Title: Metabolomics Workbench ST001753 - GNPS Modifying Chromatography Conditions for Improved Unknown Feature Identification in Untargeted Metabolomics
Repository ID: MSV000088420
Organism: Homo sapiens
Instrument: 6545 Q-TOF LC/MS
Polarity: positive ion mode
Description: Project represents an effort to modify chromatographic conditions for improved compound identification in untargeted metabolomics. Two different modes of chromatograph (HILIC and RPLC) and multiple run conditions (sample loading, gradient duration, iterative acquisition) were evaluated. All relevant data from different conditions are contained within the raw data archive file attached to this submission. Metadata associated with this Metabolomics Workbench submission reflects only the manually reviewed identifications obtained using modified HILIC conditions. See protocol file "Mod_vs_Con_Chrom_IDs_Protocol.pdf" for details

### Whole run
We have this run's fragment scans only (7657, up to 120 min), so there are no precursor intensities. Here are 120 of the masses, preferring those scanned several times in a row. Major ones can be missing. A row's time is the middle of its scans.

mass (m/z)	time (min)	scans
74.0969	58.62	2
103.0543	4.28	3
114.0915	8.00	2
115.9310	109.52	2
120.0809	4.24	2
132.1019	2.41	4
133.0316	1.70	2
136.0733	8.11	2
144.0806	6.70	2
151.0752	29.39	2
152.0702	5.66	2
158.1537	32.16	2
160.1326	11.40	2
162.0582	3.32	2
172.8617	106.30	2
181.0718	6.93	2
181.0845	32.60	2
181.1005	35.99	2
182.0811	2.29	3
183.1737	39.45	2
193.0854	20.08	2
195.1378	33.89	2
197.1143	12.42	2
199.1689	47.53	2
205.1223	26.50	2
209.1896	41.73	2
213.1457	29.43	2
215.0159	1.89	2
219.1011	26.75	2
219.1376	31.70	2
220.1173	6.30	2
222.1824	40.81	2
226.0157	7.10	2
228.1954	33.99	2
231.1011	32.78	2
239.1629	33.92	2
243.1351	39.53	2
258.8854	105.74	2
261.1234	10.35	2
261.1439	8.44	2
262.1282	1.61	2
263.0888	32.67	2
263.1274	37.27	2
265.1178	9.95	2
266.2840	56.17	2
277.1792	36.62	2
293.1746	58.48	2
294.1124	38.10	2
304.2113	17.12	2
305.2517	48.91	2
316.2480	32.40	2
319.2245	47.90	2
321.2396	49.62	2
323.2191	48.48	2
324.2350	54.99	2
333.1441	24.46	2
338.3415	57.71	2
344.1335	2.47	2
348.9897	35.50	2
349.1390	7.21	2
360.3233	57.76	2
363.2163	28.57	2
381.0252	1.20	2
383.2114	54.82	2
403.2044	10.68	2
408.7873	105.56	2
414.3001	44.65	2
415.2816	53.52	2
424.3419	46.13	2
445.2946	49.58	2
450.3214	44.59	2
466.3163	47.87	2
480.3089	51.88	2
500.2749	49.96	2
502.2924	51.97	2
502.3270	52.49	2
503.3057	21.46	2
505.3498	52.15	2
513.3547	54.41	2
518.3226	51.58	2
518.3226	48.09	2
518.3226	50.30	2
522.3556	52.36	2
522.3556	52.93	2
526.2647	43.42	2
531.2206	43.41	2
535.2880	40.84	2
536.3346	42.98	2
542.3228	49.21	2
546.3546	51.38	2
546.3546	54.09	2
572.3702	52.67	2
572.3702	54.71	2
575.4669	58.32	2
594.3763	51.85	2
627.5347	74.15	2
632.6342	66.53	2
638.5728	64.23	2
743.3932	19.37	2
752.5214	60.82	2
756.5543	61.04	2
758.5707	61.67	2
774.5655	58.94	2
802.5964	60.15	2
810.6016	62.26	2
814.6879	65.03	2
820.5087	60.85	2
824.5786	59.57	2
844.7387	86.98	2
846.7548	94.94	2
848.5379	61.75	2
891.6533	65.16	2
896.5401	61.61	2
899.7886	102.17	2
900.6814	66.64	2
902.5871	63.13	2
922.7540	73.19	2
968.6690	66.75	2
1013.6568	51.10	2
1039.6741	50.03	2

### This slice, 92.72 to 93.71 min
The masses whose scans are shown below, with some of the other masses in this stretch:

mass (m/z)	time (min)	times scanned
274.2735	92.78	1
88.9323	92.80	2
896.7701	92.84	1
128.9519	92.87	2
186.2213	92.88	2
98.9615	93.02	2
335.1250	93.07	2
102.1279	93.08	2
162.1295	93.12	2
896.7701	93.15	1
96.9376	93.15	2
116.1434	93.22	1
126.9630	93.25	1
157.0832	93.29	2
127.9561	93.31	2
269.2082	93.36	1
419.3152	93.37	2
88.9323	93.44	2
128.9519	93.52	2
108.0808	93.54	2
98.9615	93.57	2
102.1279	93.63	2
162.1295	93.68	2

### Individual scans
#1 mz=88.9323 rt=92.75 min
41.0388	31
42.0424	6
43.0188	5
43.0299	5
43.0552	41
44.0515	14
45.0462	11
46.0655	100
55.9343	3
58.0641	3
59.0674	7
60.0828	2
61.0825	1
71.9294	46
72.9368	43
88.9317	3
Reads as iron adduct ion (FeHO2+). Confidence 0.97.

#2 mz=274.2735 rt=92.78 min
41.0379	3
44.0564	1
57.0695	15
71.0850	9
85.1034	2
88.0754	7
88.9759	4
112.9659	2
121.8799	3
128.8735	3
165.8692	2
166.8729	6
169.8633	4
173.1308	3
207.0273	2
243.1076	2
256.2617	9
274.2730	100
Ion formula C16H36NO2+; adduct and structure open. Confidence 0.98.
Assigned peaks: 274.2730 = C16H36NO2+ precursor; 256.2617 = C16H34NO+ (H2O lost); 88.0754 = C4H10NO+; 71.0850 = C5H11+; 57.0695 = C4H9+; 41.0379 = C3H5+
Possible structures (probability): Palmitic acid, CCCCCCCCCCCCCCCC(=O)O as [M+NH4]+ 0.23; Lauryldiethanolamine, CCCCCCCCCCCCN(CCO)CCO as [M+H]+ 0.10; other 0.67

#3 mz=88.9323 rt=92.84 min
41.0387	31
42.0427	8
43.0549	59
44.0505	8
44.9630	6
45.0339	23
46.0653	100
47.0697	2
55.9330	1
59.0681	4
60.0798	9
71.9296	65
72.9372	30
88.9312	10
Reads as iron adduct ion (FeHO2+). Confidence 0.97.

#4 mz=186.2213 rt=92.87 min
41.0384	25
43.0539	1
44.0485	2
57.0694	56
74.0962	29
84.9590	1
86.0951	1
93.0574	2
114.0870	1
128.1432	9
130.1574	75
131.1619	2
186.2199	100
Ion formula C12H28N+; adduct and structure open. Confidence 1.00.
Assigned peaks: 186.2199 = C12H28N+ precursor; 128.1432 = C8H18N+ (C4H10 lost); 74.0962 = C4H12N+; 57.0694 = C4H9+; 41.0384 = C3H5+

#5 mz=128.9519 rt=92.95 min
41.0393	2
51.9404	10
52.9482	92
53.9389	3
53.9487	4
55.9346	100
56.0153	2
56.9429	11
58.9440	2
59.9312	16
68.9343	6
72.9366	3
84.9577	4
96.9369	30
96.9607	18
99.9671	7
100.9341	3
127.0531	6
Likely inorganic or metal-containing ion. Confidence 0.80.

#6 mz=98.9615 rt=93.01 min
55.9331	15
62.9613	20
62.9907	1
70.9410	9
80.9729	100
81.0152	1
Likely inorganic or metal-containing ion. Confidence 0.80.

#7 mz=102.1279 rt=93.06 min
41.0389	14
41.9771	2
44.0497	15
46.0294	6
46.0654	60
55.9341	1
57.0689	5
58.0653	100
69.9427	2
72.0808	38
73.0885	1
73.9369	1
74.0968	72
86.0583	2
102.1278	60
Tentatively Triethylamine, CCN(CC)CC or a related isomer (C6H15N, [M+H]+). Confidence 0.50.
Assigned peaks: 102.1278 = C6H16N+ precursor; 74.0968 = C4H12N+ (C2H4 lost); 72.0808 = C4H10N+ (C2H6 lost); 58.0653 = C3H8N+ (C3H8 lost); 57.0689 = C4H9+ (C2H7N lost); 46.0654 = C2H8N+ (C4H8 lost); 44.0497 = C2H6N+ (C4H10 lost); 41.0389 = C3H5+
Possible structures for C6H15N [M+H]+ (probability): Triethylamine, CCN(CC)CC 0.48; other 0.52

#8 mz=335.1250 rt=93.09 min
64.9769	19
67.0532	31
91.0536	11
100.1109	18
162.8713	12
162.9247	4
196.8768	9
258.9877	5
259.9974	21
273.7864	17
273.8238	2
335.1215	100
Fragments with one fitting formula: 91.0536 C7H7+, 67.0532 C5H7+. Possible markers: 91.0536 (benzyl or tropylium).

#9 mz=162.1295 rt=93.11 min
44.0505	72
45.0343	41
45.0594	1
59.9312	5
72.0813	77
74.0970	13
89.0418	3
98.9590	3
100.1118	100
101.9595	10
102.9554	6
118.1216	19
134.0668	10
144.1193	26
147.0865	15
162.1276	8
Losses from the precursor: H2O to 144.1193. Fragments with one fitting formula: 100.1118 C6H14N+.

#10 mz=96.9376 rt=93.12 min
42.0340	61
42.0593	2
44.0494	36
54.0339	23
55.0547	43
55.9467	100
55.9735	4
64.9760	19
Likely inorganic or metal-containing ion. A better scan would help confirm this. Confidence 0.77.

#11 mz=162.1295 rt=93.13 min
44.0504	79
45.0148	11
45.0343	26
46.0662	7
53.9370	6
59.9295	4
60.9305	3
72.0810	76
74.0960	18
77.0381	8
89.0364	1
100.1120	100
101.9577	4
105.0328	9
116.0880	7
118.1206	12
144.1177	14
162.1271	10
Losses from the precursor: H2O to 144.1177. Fragments with one fitting formula: 100.1120 C6H14N+, 74.0960 C4H12N+, 72.0810 C4H10N+.

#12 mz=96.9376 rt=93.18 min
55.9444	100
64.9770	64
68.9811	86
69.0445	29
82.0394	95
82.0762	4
Likely inorganic or metal-containing ion. Confidence 0.80.

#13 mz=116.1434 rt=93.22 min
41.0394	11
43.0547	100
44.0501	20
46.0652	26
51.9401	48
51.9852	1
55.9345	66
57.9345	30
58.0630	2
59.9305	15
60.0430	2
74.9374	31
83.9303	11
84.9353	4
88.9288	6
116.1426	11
Likely formula C7H17N ([M+H]+, ion C7H18N+). Much of the strong signal is not assigned to this ion.

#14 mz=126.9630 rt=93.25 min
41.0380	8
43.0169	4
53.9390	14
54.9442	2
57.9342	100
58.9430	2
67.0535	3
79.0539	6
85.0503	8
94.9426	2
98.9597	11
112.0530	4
Likely inorganic or metal-containing ion. Confidence 0.80.

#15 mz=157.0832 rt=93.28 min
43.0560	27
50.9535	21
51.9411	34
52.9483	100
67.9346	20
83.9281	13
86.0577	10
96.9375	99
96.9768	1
Likely inorganic or metal-containing ion. Confidence 0.80.

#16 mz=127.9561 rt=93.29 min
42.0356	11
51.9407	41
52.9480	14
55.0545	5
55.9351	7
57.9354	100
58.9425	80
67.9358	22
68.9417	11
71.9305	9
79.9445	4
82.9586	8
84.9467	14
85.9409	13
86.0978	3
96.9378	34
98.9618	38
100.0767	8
Likely inorganic or metal-containing ion. Confidence 0.80.

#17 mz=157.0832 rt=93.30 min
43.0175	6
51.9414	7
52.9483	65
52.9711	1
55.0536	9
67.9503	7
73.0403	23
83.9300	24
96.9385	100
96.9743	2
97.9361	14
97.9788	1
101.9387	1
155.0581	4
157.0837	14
Likely inorganic or metal-containing ion. Confidence 0.80.

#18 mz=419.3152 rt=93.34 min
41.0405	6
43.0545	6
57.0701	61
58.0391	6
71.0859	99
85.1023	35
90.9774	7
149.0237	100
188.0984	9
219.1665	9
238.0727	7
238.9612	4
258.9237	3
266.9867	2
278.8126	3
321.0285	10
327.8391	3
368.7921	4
Ion formula probably C26H43O4+. The call may need more than this one scan. Confidence 0.73.
Assigned peaks: 149.0237 = C8H5O3+; 71.0859 = C5H11+; 57.0701 = C4H9+; 43.0545 = C3H7+

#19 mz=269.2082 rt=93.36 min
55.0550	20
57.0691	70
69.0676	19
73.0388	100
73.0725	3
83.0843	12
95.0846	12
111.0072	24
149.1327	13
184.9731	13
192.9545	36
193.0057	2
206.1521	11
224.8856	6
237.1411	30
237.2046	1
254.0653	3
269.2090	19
Fragments with one fitting formula: 57.0691 C4H9+, 55.0550 C4H7+.

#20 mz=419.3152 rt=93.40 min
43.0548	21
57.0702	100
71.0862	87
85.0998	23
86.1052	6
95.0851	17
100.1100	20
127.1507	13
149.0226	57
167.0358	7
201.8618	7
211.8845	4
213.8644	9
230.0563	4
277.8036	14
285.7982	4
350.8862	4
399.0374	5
Ion formula probably C26H43O4+. The call may need more than this one scan. Confidence 0.67.
Assigned peaks: 149.0226 = C8H5O3+; 95.0851 = C7H11+; 71.0862 = C5H11+; 57.0702 = C4H9+; 43.0548 = C3H7+

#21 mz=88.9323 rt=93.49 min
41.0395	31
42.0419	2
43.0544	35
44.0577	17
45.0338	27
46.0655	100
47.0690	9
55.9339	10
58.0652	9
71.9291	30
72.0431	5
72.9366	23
Reads as iron adduct ion (FeHO2+). Confidence 0.97.

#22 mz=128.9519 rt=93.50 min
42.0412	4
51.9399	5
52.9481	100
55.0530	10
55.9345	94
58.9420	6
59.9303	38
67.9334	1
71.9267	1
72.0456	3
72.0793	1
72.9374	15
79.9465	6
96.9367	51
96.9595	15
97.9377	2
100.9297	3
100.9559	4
Likely inorganic or metal-containing ion. Confidence 0.80.

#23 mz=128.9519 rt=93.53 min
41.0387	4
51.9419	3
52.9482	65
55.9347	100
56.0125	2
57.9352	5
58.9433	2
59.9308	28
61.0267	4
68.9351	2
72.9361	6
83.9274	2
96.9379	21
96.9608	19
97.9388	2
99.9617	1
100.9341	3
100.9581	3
Likely inorganic or metal-containing ion. Confidence 0.80.

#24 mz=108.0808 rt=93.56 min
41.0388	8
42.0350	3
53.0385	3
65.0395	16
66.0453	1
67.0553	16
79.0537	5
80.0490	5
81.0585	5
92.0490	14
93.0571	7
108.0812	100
Ion formula C7H10N+; adduct and structure open. Confidence 1.00. Likely class: Pyridines and derivatives.
Assigned peaks: 108.0812 = C7H10N+ precursor; 93.0571 = C6H7N+•; 92.0490 = C6H6N+ (CH4 lost); 80.0490 = C5H6N+ (C2H4 lost); 79.0537 = C6H7+ (CH3N lost); 53.0385 = C4H5+ (C3H5N lost); 41.0388 = C3H5+ (C4H5N lost)

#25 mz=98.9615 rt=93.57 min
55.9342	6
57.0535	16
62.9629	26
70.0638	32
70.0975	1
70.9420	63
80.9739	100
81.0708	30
Likely inorganic or metal-containing ion. Confidence 0.80.

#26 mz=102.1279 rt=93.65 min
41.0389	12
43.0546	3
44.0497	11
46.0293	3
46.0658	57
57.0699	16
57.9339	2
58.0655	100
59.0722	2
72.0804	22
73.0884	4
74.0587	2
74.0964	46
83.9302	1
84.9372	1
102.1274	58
Tentatively Triethylamine, CCN(CC)CC or a related isomer (C6H15N, [M+H]+). Confidence 0.50.
Assigned peaks: 102.1274 = C6H16N+ precursor; 74.0964 = C4H12N+ (C2H4 lost); 72.0804 = C4H10N+ (C2H6 lost); 58.0655 = C3H8N+ (C3H8 lost); 57.0699 = C4H9+ (C2H7N lost); 46.0658 = C2H8N+ (C4H8 lost); 44.0497 = C2H6N+ (C4H10 lost); 41.0389 = C3H5+
Possible structures for C6H15N [M+H]+ (probability): Triethylamine, CCN(CC)CC 0.47; other 0.53

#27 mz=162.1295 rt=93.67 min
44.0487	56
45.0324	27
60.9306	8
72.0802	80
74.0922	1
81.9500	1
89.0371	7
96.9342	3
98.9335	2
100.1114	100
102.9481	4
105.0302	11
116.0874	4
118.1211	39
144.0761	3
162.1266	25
Fragments with one fitting formula: 100.1114 C6H14N+, 72.0802 C4H10N+, 44.0487 C2H6N+.

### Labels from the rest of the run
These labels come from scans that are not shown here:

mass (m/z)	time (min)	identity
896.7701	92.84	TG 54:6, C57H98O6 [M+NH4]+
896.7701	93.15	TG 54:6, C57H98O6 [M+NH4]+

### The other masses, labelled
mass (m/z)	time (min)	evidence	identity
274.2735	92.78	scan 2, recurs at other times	C16H36NO2+ (perhaps background, or a peak's tail)
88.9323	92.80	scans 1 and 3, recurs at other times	probably an iron adduct ion (perhaps background, or a peak's tail)
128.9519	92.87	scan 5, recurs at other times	probably an inorganic or metal-containing ion (perhaps background, or a peak's tail)
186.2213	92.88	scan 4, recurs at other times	C12H28N+ (perhaps background, or a peak's tail)
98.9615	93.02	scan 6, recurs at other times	probably an inorganic or metal-containing ion (perhaps background, or a peak's tail)
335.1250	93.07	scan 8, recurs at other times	unknown (perhaps background, or a peak's tail)
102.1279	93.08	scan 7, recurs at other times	tentatively Triethylamine or an isomer, C6H15N [M+H]+, usually a lab contaminant (perhaps background, or a peak's tail)
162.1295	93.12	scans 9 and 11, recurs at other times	unknown (perhaps background, or a peak's tail)
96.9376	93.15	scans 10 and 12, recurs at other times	probably an inorganic or metal-containing ion (perhaps background, or a peak's tail)
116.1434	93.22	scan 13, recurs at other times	probably C7H17N [M+H]+ (the spectrum may be mixed) (perhaps background, or a peak's tail)
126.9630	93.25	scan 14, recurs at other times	probably an inorganic or metal-containing ion (perhaps background, or a peak's tail)
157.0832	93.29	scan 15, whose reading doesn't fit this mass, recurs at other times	unknown (perhaps background, or a peak's tail)
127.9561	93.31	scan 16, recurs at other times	probably an inorganic or metal-containing ion (perhaps background, or a peak's tail)
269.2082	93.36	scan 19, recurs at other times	unknown (perhaps background, or a peak's tail)
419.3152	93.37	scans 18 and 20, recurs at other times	tentatively C26H43O4+ (perhaps background, or a peak's tail)
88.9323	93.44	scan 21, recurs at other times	probably an iron adduct ion (perhaps background, or a peak's tail)
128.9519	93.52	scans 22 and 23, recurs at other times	probably an inorganic or metal-containing ion (perhaps background, or a peak's tail)
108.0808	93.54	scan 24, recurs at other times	C7H10N+ (perhaps background, or a peak's tail)
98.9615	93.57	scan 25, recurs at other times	probably an inorganic or metal-containing ion (perhaps background, or a peak's tail)
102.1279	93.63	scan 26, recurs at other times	tentatively Triethylamine or an isomer, C6H15N [M+H]+, usually a lab contaminant (perhaps background, or a peak's tail)
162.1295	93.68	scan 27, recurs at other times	unknown (perhaps background, or a peak's tail)